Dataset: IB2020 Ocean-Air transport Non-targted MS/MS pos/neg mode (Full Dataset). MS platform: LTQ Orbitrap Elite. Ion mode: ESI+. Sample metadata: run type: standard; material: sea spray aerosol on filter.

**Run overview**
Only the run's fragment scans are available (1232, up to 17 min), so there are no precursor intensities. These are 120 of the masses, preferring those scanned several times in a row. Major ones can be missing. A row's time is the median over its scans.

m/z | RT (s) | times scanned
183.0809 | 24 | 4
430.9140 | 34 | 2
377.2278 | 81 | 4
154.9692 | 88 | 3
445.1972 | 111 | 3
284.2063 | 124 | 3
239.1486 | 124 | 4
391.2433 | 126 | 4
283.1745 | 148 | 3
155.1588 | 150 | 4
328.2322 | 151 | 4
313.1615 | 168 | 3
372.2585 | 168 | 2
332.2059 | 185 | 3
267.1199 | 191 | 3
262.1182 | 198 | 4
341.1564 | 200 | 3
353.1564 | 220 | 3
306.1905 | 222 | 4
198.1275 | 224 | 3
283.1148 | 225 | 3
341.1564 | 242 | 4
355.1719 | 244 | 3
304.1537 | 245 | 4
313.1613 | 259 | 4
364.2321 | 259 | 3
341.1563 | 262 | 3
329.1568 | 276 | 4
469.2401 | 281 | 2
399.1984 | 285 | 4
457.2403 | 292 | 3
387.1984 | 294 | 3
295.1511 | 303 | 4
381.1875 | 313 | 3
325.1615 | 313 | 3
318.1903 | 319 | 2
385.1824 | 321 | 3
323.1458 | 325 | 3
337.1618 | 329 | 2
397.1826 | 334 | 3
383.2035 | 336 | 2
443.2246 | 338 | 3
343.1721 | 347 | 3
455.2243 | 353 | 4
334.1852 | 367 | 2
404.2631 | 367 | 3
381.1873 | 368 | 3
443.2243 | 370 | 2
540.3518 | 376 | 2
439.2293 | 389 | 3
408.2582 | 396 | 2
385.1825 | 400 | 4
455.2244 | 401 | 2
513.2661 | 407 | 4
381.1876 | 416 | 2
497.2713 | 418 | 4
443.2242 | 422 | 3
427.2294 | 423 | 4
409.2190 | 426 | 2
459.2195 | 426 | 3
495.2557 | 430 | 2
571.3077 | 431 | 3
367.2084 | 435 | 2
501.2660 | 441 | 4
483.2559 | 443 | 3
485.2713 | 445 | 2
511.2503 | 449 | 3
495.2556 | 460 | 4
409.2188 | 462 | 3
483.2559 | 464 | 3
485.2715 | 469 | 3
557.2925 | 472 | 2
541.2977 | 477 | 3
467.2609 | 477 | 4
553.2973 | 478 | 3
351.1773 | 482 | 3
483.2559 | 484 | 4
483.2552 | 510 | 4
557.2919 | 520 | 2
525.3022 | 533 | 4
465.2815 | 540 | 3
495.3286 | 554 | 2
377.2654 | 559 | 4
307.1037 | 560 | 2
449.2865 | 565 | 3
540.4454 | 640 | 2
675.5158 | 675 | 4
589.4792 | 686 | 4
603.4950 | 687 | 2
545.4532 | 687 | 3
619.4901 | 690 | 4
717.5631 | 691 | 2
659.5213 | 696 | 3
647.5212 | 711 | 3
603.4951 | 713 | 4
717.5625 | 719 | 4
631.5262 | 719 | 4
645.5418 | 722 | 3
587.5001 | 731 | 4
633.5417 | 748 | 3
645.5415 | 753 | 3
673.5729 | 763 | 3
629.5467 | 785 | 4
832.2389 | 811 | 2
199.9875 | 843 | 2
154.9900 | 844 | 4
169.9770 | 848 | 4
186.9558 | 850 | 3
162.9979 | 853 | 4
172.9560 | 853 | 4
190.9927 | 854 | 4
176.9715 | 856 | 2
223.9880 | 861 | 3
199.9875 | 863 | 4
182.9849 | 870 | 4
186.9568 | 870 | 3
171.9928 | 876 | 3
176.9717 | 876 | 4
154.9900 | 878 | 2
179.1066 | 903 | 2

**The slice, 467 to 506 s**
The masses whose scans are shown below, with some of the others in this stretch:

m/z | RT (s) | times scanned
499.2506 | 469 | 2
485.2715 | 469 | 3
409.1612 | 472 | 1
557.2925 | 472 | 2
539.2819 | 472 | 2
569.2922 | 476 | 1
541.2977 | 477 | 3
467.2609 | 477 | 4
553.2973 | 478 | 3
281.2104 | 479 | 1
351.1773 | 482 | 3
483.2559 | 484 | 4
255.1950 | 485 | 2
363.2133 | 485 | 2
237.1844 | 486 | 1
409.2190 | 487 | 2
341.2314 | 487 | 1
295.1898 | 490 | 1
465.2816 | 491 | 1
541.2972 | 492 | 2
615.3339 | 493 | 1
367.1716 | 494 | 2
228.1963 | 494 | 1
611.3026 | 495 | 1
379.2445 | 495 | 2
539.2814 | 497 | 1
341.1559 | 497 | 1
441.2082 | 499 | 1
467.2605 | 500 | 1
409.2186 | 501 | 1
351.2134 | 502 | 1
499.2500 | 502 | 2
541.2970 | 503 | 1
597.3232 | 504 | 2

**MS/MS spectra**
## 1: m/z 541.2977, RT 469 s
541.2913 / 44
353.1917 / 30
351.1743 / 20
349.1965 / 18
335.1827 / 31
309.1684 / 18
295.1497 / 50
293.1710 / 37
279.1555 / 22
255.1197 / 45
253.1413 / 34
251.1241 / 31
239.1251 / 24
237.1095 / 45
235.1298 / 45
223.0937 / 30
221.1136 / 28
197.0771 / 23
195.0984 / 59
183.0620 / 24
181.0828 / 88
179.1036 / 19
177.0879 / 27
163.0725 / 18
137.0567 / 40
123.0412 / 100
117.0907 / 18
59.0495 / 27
Ion C26H46NaO10+, likely [M+Na]+ of C26H46O10; structure open. Estimated probability 0.76.
Peaks:
  541.2913: precursor
  353.1917: C17H30NaO6+
  349.1965: C18H30NaO5+
  335.1827: C17H28NaO5+
  309.1684: C17H25O5+
  295.1497: C14H24NaO5+
  293.1710: C15H26NaO4+
  279.1555: C14H24NaO4+
  255.1197: C11H20NaO5+
  251.1241: C12H20NaO4+
  239.1251: C11H20NaO4+
  237.1095: C11H18NaO4+
  235.1298: C12H20NaO3+
  223.0937: C10H16NaO4+
  221.1136: C11H18NaO3+
  197.0771: C8H14NaO4+
  195.0984: C9H16NaO3+
  183.0620: C7H12NaO4+
  181.0828: C8H14NaO3+
  179.1036: C9H16NaO2+
  177.0879: C9H14NaO2+
  163.0725: C8H12NaO2+
  137.0567: C6H10NaO2+
  117.0907: C6H13O2+
  59.0495: C3H7O+

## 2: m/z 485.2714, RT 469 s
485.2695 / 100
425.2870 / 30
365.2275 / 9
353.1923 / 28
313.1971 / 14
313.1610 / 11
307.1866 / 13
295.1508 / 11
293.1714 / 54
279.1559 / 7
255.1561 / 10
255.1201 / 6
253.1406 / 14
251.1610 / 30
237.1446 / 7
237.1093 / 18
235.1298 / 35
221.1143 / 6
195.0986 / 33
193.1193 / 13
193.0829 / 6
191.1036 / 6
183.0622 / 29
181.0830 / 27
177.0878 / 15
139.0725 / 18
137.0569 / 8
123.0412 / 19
Ion C23H42NaO9+, likely [M+Na]+ of C23H42O9; structure open. Estimated probability 0.81.
Peaks:
  485.2695: precursor
  365.2275: C19H34NaO5+
  353.1923: C17H30NaO6+
  313.1971: C15H30NaO5+
  313.1610: C14H26NaO6+
  307.1866: C16H28NaO4+
  295.1508: C14H24NaO5+
  293.1714: C15H26NaO4+
  279.1559: C14H24NaO4+
  255.1561: C12H24NaO4+
  255.1201: C11H20NaO5+
  253.1406: C12H22NaO4+
  251.1610: C13H24NaO3+
  237.1446: C12H22NaO3+
  237.1093: C11H18NaO4+
  235.1298: C12H20NaO3+
  221.1143: C11H18NaO3+
  195.0986: C9H16NaO3+
  193.1193: C10H18NaO2+
  193.0829: C9H14NaO3+
  191.1036: C10H16NaO2+
  183.0622: C7H12NaO4+
  181.0830: C8H14NaO3+
  177.0878: C9H14NaO2+
  139.0725: C6H12NaO2+
  137.0569: C6H10NaO2+

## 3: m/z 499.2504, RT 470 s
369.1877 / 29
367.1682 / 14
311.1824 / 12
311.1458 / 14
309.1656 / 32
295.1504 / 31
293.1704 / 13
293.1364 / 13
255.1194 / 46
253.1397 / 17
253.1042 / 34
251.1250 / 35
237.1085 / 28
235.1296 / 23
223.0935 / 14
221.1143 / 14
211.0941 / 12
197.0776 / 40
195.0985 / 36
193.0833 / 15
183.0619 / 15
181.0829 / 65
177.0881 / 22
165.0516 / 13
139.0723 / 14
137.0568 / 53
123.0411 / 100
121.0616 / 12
Tentative formulas, best first: C23H40NaO10+ 0.35. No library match.

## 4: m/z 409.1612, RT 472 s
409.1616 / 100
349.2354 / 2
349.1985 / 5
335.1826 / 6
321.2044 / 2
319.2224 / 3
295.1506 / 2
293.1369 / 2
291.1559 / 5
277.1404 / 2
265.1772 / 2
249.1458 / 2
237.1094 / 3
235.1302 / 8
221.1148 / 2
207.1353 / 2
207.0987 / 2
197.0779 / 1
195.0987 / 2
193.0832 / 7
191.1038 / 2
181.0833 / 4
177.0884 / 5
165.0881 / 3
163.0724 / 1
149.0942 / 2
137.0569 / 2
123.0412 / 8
Ion formula probably C22H26NaO6+. Estimated probability 0.86.
Peaks:
  409.1616: precursor
  293.1369: C16H21O5+
  277.1404: C14H22NaO4+
  237.1094: C11H18NaO4+
  235.1302: C12H20NaO3+
  221.1148: C11H18NaO3+
  207.1353: C11H20NaO2+
  207.0987: C10H16NaO3+
  197.0779: C8H14NaO4+
  195.0987: C9H16NaO3+
  193.0832: C9H14NaO3+
  191.1038: C10H16NaO2+
  181.0833: C8H14NaO3+
  177.0884: C9H14NaO2+
  165.0881: C8H14NaO2+
  163.0724: C8H12NaO2+
  137.0569: C6H10NaO2+

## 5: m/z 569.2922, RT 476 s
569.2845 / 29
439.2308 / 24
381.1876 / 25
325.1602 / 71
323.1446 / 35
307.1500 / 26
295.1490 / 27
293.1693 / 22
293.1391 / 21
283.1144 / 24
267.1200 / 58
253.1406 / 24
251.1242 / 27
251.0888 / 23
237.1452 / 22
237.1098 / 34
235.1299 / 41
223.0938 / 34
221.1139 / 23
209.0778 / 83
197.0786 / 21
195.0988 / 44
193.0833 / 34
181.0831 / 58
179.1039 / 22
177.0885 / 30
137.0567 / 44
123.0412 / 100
Tentative formulas, best first: C27H46NaO11+ 0.12. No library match.

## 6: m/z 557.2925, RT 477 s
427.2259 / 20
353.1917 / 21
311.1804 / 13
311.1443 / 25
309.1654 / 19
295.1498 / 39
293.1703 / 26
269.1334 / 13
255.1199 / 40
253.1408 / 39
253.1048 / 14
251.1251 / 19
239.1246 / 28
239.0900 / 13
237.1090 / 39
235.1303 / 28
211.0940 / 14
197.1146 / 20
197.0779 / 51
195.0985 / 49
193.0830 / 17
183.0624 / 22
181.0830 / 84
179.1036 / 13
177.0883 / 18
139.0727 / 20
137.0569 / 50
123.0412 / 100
Ion formula probably C26H46NaO11+. Another ion of the same compound would help confirm this. Estimated probability 0.54.
Peaks:
  353.1917: C17H30NaO6+
  311.1804: C15H28NaO5+
  311.1443: C14H24NaO6+
  309.1654: C15H26NaO5+
  295.1498: C14H24NaO5+
  293.1703: C15H26NaO4+
  255.1199: C11H20NaO5+
  253.1408: C12H22NaO4+
  253.1048: C11H18NaO5+
  251.1251: C12H20NaO4+
  239.1246: C11H20NaO4+
  239.0900: C12H15O5+
  237.1090: C11H18NaO4+
  235.1303: C12H20NaO3+
  211.0940: C9H16NaO4+
  197.1146: C9H18NaO3+
  197.0779: C8H14NaO4+
  195.0985: C9H16NaO3+
  193.0830: C9H14NaO3+
  183.0624: C7H12NaO4+
  181.0830: C8H14NaO3+
  179.1036: C9H16NaO2+
  177.0883: C9H14NaO2+
  139.0727: C6H12NaO2+
  137.0569: C6H10NaO2+

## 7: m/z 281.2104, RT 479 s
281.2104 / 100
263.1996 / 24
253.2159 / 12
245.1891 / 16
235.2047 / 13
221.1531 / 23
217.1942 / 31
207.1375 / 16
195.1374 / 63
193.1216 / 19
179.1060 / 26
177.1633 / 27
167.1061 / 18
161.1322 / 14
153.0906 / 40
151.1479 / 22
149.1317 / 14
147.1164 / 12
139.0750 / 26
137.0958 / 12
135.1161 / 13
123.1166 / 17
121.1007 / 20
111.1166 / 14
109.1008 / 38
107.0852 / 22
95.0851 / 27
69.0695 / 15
The ion is C17H29O3+. Estimated probability 0.99.
Peaks:
  281.2104: precursor
  263.1996: C17H27O2+ (loss of H2O)
  253.2159: C16H29O2+ (loss of CO)
  245.1891: C17H25O+ (loss of 2 H2O)
  235.2047: C16H27O+ (loss of CH2O2)
  221.1531: C14H21O2+ (loss of C3H8O)
  217.1942: C16H25+ (loss of CH2O2 + H2O)
  207.1375: C13H19O2+ (loss of C4H10O)
  195.1374: C12H19O2+ (loss of C5H10O)
  193.1216: C12H17O2+ (loss of C5H12O)
  179.1060: C11H15O2+
  177.1633: C13H21+
  167.1061: C10H15O2+
  161.1322: C12H17+
  153.0906: C9H13O2+
  151.1479: C11H19+
  149.1317: C11H17+
  147.1164: C11H15+
  139.0750: C8H11O2+
  137.0958: C9H13O+
  135.1161: C10H15+
  123.1166: C9H15+
  121.1007: C9H13+
  111.1166: C8H15+
  109.1008: C8H13+
  107.0852: C8H11+
  95.0851: C7H11+
  69.0695: C5H9+

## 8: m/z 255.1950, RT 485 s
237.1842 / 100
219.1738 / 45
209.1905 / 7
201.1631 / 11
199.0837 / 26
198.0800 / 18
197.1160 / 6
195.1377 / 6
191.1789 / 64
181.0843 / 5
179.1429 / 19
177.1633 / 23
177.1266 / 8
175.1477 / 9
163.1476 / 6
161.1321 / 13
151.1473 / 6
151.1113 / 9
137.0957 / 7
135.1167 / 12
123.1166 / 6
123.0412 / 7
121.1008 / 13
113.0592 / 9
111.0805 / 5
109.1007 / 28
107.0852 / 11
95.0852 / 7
The ion is C15H27O3+. Estimated probability 1.00.
Peaks:
  237.1842: C15H25O2+ (loss of H2O)
  219.1738: C15H23O+ (loss of 2 H2O)
  201.1631: C15H21+ (loss of 3 H2O)
  197.1160: C11H17O3+ (loss of C4H10)
  195.1377: C12H19O2+ (loss of C3H8O)
  191.1789: C14H23+ (loss of CH2O2 + H2O)
  179.1429: C12H19O+ (loss of C3H8O2)
  177.1633: C13H21+ (loss of C2H6O3)
  177.1266: C12H17O+
  175.1477: C13H19+
  163.1476: C12H19+ (loss of C3H8O3)
  161.1321: C12H17+
  151.1473: C11H19+
  151.1113: C10H15O+
  137.0957: C9H13O+
  135.1167: C10H15+
  123.1166: C9H15+
  121.1008: C9H13+
  113.0592: C6H9O2+
  111.0805: C7H11O+
  109.1007: C8H13+
  107.0852: C8H11+
  95.0852: C7H11+

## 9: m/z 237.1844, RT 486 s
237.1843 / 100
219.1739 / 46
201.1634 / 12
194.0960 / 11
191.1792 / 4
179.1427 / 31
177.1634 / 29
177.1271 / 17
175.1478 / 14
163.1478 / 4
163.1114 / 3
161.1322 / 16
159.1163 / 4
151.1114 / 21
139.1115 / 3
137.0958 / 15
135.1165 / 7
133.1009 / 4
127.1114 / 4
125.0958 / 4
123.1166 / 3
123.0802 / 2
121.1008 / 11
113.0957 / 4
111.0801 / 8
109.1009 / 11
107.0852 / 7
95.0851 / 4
The ion is C15H25O2+. Estimated probability 1.00.
Peaks:
  237.1843: precursor
  219.1739: C15H23O+ (loss of H2O)
  201.1634: C15H21+ (loss of 2 H2O)
  191.1792: C14H23+ (loss of CH2O2)
  179.1427: C12H19O+ (loss of C3H6O)
  177.1634: C13H21+ (loss of C2H4O2)
  177.1271: C12H17O+ (loss of C3H8O)
  175.1478: C13H19+ (loss of C2H6O2)
  163.1478: C12H19+ (loss of C3H6O2)
  163.1114: C11H15O+ (loss of C4H10O)
  161.1322: C12H17+ (loss of C3H8O2)
  159.1163: C12H15+
  151.1114: C10H15O+ (loss of C5H10O)
  139.1115: C9H15O+ (loss of C6H10O)
  137.0958: C9H13O+
  135.1165: C10H15+
  133.1009: C10H13+
  127.1114: C8H15O+
  125.0958: C8H13O+
  123.1166: C9H15+
  123.0802: C8H11O+
  121.1008: C9H13+
  113.0957: C7H13O+
  111.0801: C7H11O+
  109.1009: C8H13+
  107.0852: C8H11+
  95.0851: C7H11+

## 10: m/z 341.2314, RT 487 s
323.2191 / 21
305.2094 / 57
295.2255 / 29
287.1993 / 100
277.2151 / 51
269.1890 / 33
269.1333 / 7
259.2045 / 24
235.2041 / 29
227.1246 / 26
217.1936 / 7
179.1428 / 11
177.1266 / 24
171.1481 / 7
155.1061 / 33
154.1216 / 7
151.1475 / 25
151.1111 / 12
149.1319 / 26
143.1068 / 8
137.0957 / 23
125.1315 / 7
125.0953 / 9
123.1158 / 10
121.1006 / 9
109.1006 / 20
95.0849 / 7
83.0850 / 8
The ion is C19H33O5+. Estimated probability 0.92.
Peaks:
  305.2094: C19H29O3+ (loss of 2 H2O)
  295.2255: C18H31O3+ (loss of CH2O2)
  287.1993: C19H27O2+ (loss of 3 H2O)
  277.2151: C18H29O2+ (loss of CH2O2 + H2O)
  269.1890: C19H25O+
  259.2045: C18H27O+
  235.2041: C16H27O+
  217.1936: C16H25+
  179.1428: C12H19O+
  177.1266: C12H17O+
  155.1061: C9H15O2+
  151.1475: C11H19+
  151.1111: C10H15O+
  149.1319: C11H17+
  143.1068: C8H15O2+
  137.0957: C9H13O+
  125.1315: C9H17+
  125.0953: C8H13O+
  123.1158: C9H15+
  121.1006: C9H13+
  109.1006: C8H13+
  95.0849: C7H11+
  83.0850: C6H11+

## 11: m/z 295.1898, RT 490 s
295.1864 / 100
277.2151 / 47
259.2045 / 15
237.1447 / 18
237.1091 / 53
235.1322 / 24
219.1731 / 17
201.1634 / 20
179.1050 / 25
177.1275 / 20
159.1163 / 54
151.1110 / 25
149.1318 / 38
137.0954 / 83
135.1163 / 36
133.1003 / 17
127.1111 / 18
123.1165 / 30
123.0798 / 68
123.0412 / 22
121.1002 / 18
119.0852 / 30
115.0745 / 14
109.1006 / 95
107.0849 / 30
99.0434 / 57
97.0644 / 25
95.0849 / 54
The ion is C17H27O4+. Estimated probability 0.99.
Peaks:
  295.1864: precursor
  235.1322: C14H19O3+ (loss of C3H8O)
  219.1731: C15H23O+ (loss of C2H4O3)
  201.1634: C15H21+ (loss of C2H6O4)
  177.1275: C12H17O+
  159.1163: C12H15+
  151.1110: C10H15O+
  149.1318: C11H17+
  137.0954: C9H13O+
  135.1163: C10H15+
  133.1003: C10H13+
  127.1111: C8H15O+
  123.1165: C9H15+
  123.0798: C8H11O+
  121.1002: C9H13+
  119.0852: C9H11+
  115.0745: C6H11O2+
  109.1006: C8H13+
  107.0849: C8H11+
  99.0434: C5H7O2+
  97.0644: C6H9O+
  95.0849: C7H11+

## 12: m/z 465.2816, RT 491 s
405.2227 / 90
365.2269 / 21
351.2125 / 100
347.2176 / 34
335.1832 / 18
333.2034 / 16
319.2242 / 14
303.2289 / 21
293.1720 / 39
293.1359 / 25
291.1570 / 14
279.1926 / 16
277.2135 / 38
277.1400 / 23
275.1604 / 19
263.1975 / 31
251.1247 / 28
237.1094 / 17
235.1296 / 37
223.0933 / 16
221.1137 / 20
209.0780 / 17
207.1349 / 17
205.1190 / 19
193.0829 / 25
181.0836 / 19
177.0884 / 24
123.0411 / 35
Mass differences fit C6H10O4 to 319.2242, C6H10O5 to 303.2289. Tentative formulas, best first: C24H42NaO7+ 0.18. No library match.

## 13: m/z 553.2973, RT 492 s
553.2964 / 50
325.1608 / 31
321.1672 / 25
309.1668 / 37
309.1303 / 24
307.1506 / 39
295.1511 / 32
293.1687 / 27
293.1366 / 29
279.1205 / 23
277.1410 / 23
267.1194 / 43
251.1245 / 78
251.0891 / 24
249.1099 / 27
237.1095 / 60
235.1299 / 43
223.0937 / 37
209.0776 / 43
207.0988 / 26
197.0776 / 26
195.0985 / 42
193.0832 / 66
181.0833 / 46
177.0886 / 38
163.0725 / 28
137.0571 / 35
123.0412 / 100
Tentative formulas, best first: C27H46NaO10+ 0.13. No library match.

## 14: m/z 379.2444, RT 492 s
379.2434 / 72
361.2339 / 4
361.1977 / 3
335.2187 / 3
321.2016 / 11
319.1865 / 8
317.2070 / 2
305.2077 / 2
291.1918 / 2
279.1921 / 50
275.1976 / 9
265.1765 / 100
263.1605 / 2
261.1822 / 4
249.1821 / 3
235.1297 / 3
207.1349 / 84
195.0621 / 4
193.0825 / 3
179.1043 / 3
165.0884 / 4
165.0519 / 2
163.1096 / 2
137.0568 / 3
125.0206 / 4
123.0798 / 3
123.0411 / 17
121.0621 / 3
Ion C20H36NaO5+, likely [M+Na]+ of C20H36O5; structure open. Estimated probability 0.81.
Peaks:
  379.2434: precursor
  321.2016: C17H30NaO4+ (loss of C3H6O)
  319.1865: C17H28NaO4+ (loss of C3H8O)
  279.1921: C15H28NaO3+
  275.1976: C16H28NaO2+
  265.1765: C14H26NaO3+
  207.1349: C11H20NaO2+
  195.0621: C8H12NaO4+
  165.0884: C8H14NaO2+
Possible structures for C20H36O5 [M+Na]+ (probability):
  0.34 CCC1OC(=O)C(C)C(O)C(C)C(O)C(C)CC(C)C(=O)CCC1C
  0.15 CCC1OC(=O)C(C)C(O)C(C)C(O)C(C)CCC(=O)C(C)CC1C
  0.07 CCC1OC(=O)C(C)C(O)C(C)CC(C)CCC(=O)C(C)C(O)C1C
  0.05 CCC1OC(=O)C(C)C(O)C(C)CC(C)CC(C)C(=O)CC(O)C1C
  0.39 not listed

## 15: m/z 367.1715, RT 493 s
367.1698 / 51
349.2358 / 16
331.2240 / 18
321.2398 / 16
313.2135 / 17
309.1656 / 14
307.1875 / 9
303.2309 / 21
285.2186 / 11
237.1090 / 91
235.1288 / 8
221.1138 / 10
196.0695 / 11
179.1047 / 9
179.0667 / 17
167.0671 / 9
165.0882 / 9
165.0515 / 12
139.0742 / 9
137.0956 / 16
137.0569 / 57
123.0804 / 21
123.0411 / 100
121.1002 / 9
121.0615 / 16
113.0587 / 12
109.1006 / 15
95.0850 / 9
Ion C17H28NaO7+, likely [M+Na]+ of C17H28O7; structure open. A better scan would help confirm this. Estimated probability 0.78.
Peaks:
  367.1698: precursor
  309.1656: C15H26NaO5+ (loss of C2H2O2)
  237.1090: C11H18NaO4+
  235.1288: C12H20NaO3+
  221.1138: C11H18NaO3+
  179.0667: C8H12NaO3+
  167.0671: C7H12NaO3+
  165.0882: C8H14NaO2+
  165.0515: C7H10NaO3+
  139.0742: C8H11O2+
  137.0956: C9H13O+
  137.0569: C6H10NaO2+
  123.0804: C8H11O+
  121.1002: C9H13+
  121.0615: C6H10NaO+
  113.0587: C6H9O2+
  109.1006: C8H13+
  95.0850: C7H11+

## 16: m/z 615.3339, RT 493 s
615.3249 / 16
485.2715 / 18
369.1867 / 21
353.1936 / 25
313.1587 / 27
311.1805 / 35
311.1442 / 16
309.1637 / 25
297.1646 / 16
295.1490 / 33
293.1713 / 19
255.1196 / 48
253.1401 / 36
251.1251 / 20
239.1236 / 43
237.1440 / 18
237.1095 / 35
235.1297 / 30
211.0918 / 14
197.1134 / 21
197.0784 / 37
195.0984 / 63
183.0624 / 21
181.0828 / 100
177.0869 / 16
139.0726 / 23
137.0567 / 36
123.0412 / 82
Ion formula probably C29H52NaO12+. Another ion of the same compound would help confirm this. Estimated probability 0.51.
Peaks:
  369.1867: C17H30NaO7+
  313.1587: C23H21O+
  311.1805: C15H28NaO5+
  311.1442: C14H24NaO6+
  309.1637: C24H21+
  293.1713: C15H26NaO4+
  255.1196: C11H20NaO5+
  253.1401: C12H22NaO4+
  251.1251: C12H20NaO4+
  239.1236: C11H20NaO4+
  237.1095: C11H18NaO4+
  235.1297: C12H20NaO3+
  197.1134: C9H18NaO3+
  197.0784: C8H14NaO4+
  195.0984: C9H16NaO3+
  183.0624: C7H12NaO4+
  181.0828: C8H14NaO3+
  139.0726: C6H12NaO2+
  137.0567: C6H10NaO2+

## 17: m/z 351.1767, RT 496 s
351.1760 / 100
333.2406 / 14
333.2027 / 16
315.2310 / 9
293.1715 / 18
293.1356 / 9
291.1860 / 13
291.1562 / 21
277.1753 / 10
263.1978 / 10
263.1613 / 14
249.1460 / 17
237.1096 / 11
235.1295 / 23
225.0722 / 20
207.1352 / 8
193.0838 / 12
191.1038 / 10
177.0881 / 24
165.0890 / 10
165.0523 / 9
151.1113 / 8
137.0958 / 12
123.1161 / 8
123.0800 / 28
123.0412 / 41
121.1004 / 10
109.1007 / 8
Ion formula probably C17H28NaO6+. Estimated probability 0.65.
Peaks:
  351.1760: precursor
  293.1715: C15H26NaO4+ (loss of C2H2O2)
  293.1356: C14H22NaO5+ (loss of C3H6O)
  291.1562: C15H24NaO4+ (loss of C2H4O2)
  277.1753: C15H26NaO3+ (loss of C2H2O3)
  263.1978: C15H28NaO2+ (loss of C2O4)
  263.1613: C14H24NaO3+ (loss of C3H4O3)
  249.1460: C13H22NaO3+
  237.1096: C11H18NaO4+
  235.1295: C12H20NaO3+
  225.0722: C9H14NaO5+
  207.1352: C11H20NaO2+
  193.0838: C9H14NaO3+
  191.1038: C10H16NaO2+
  177.0881: C9H14NaO2+
  165.0523: C7H10NaO3+
  151.1113: C10H15O+
  137.0958: C9H13O+
  123.1161: C9H15+
  123.0800: C8H11O+
  121.1004: C9H13+
  109.1007: C8H13+

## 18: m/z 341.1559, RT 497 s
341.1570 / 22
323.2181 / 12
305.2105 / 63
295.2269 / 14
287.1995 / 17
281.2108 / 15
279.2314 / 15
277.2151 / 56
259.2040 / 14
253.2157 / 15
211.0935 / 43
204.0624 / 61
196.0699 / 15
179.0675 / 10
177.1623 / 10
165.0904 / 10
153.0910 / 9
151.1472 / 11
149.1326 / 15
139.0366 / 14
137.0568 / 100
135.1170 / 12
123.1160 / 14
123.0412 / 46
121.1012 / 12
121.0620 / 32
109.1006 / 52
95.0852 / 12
Ion formula probably C15H26NaO7+. Another ion of the same compound would help confirm this. Estimated probability 0.68.
Peaks:
  341.1570: precursor
  211.0935: C9H16NaO4+
  179.0675: C8H12NaO3+
  177.1623: C13H21+
  165.0904: C10H13O2+
  153.0910: C9H13O2+
  151.1472: C11H19+
  149.1326: C11H17+
  139.0366: C5H8NaO3+
  137.0568: C6H10NaO2+
  135.1170: C10H15+
  123.1160: C9H15+
  121.1012: C9H13+
  121.0620: C6H10NaO+
  109.1006: C8H13+
  95.0852: C7H11+

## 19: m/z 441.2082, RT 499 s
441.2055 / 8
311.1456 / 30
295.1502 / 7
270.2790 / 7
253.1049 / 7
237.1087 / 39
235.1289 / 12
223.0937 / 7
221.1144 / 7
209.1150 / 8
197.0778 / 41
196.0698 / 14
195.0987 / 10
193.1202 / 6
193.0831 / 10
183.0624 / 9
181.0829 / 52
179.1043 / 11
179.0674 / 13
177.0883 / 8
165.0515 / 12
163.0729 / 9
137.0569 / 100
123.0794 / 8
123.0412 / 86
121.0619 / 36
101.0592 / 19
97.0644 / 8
Ion formula probably C20H34NaO9+. Estimated probability 0.65.
Peaks:
  441.2055: precursor
  311.1456: C14H24NaO6+
  295.1502: C14H24NaO5+
  237.1087: C11H18NaO4+
  235.1289: C12H20NaO3+
  223.0937: C10H16NaO4+
  221.1144: C11H18NaO3+
  209.1150: C10H18NaO3+
  197.0778: C8H14NaO4+
  195.0987: C9H16NaO3+
  193.0831: C9H14NaO3+
  183.0624: C7H12NaO4+
  181.0829: C8H14NaO3+
  179.1043: C9H16NaO2+
  179.0674: C8H12NaO3+
  177.0883: C9H14NaO2+
  165.0515: C7H10NaO3+
  163.0729: C8H12NaO2+
  137.0569: C6H10NaO2+
  123.0794: C8H11O+
  121.0619: C6H10NaO+
  101.0592: C5H9O2+
  97.0644: C6H9O+

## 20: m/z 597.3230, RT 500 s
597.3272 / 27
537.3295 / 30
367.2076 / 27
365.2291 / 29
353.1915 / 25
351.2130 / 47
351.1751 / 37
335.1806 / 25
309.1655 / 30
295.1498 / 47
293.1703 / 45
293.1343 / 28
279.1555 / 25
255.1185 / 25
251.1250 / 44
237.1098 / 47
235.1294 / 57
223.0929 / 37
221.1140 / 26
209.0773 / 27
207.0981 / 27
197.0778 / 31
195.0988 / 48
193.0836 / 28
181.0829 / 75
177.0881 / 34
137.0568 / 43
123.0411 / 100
Ion formula probably C29H50NaO11+.
Peaks:
  597.3272: precursor
  367.2076: C18H32NaO6+
  365.2291: C19H34NaO5+
  353.1915: C17H30NaO6+
  351.2130: C18H32NaO5+
  351.1751: C17H28NaO6+
  335.1806: C17H28NaO5+
  309.1655: C15H26NaO5+
  295.1498: C14H24NaO5+
  293.1703: C15H26NaO4+
  293.1343: C14H22NaO5+
  279.1555: C14H24NaO4+
  255.1185: C11H20NaO5+
  251.1250: C12H20NaO4+
  237.1098: C11H18NaO4+
  235.1294: C12H20NaO3+
  223.0929: C10H16NaO4+
  221.1140: C11H18NaO3+
  209.0773: C9H14NaO4+
  207.0981: C10H16NaO3+
  197.0778: C8H14NaO4+
  195.0988: C9H16NaO3+
  193.0836: C9H14NaO3+
  181.0829: C8H14NaO3+
  177.0881: C9H14NaO2+
  137.0568: C6H10NaO2+

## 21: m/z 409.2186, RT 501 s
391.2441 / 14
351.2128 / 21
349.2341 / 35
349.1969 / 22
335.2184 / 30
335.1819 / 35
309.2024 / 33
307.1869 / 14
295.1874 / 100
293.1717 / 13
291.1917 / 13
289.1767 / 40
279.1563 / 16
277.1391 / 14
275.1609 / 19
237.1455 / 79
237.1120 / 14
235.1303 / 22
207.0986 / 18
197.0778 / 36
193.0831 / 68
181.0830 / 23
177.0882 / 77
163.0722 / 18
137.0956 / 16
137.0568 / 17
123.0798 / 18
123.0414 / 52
Ion C20H34NaO7+, likely [M+Na]+ of C20H34O7; structure open. Estimated probability 0.79.
Peaks:
  351.2128: C18H32NaO5+ (loss of C2H2O2)
  349.1969: C18H30NaO5+ (loss of C2H4O2)
  335.2184: C18H32NaO4+ (loss of C2H2O3)
  335.1819: C17H28NaO5+ (loss of C3H6O2)
  309.2024: C16H30NaO4+
  307.1869: C16H28NaO4+
  295.1874: C15H28NaO4+
  293.1717: C15H26NaO4+
  291.1917: C16H28NaO3+
  289.1767: C16H26NaO3+
  279.1563: C14H24NaO4+
  277.1391: C14H22NaO4+
  275.1609: C15H24NaO3+
  237.1455: C12H22NaO3+
  237.1120: C13H17O4+
  235.1303: C12H20NaO3+
  207.0986: C10H16NaO3+
  197.0778: C8H14NaO4+
  193.0831: C9H14NaO3+
  181.0830: C8H14NaO3+
  177.0882: C9H14NaO2+
  163.0722: C8H12NaO2+
  137.0956: C9H13O+
  137.0568: C6H10NaO2+
  123.0798: C8H11O+

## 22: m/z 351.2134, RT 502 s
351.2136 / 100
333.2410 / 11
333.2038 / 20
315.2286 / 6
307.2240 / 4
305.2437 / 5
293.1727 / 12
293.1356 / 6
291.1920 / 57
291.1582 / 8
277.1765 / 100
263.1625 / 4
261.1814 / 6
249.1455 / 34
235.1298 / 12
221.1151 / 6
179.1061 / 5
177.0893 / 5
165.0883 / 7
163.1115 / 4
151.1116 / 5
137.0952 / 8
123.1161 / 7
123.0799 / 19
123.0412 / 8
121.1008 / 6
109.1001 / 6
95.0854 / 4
Ion C18H32NaO5+, likely [M+Na]+ of C18H32O5; structure open. Estimated probability 0.77.
Peaks:
  351.2136: precursor
  333.2038: C18H30NaO4+ (loss of H2O)
  307.2240: C17H32NaO3+ (loss of CO2)
  293.1356: C14H22NaO5+ (loss of C4H10)
  291.1920: C16H28NaO3+ (loss of C2H4O2)
  277.1765: C15H26NaO3+ (loss of C3H6O2)
  261.1814: C15H26NaO2+ (loss of C3H6O3)
  249.1455: C13H22NaO3+
  235.1298: C12H20NaO3+
  179.1061: C11H15O2+
  165.0883: C8H14NaO2+
  163.1115: C11H15O+
  151.1116: C10H15O+
  137.0952: C9H13O+
  123.1161: C9H15+
  123.0799: C8H11O+
  121.1008: C9H13+
  109.1001: C8H13+
  95.0854: C7H11+

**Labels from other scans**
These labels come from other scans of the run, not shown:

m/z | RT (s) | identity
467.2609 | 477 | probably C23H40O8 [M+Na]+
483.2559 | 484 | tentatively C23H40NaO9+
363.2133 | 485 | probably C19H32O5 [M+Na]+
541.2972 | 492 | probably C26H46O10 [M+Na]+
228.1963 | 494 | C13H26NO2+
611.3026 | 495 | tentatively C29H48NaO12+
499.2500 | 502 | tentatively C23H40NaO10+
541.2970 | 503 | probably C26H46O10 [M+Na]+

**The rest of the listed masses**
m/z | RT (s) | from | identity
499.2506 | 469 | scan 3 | unknown
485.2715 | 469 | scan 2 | probably C23H42O9 [M+Na]+
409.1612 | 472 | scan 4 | tentatively C22H26NaO6+
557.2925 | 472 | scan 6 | tentatively C26H46NaO11+
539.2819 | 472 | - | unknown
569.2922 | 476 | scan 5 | unknown
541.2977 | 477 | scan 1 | probably C26H46O10 [M+Na]+
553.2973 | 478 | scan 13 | unknown
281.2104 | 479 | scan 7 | C17H29O3+
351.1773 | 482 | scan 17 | tentatively C17H28NaO6+
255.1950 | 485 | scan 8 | C15H27O3+
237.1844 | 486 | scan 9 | C15H25O2+
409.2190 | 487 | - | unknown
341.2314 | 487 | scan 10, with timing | probably [M+H]+ of the molecule that gives 363.2133 (C19H32O5)
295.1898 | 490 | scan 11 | C17H27O4+
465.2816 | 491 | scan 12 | unknown
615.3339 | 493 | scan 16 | tentatively C29H52NaO12+
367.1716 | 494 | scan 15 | probably C17H28O7 [M+Na]+
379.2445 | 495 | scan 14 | probably C20H36O5 [M+Na]+
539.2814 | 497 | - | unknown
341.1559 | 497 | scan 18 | tentatively C15H26NaO7+
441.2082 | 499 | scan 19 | tentatively C20H34NaO9+
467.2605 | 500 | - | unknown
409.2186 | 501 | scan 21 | probably C20H34O7 [M+Na]+
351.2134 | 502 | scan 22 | probably C18H32O5 [M+Na]+
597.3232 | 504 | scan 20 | tentatively C29H50NaO11+

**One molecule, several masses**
- At 485 s, 2 masses probably come from one molecule, C19H32O5: 363.2133 [M+Na]+ and 341.2314 [M+H]+.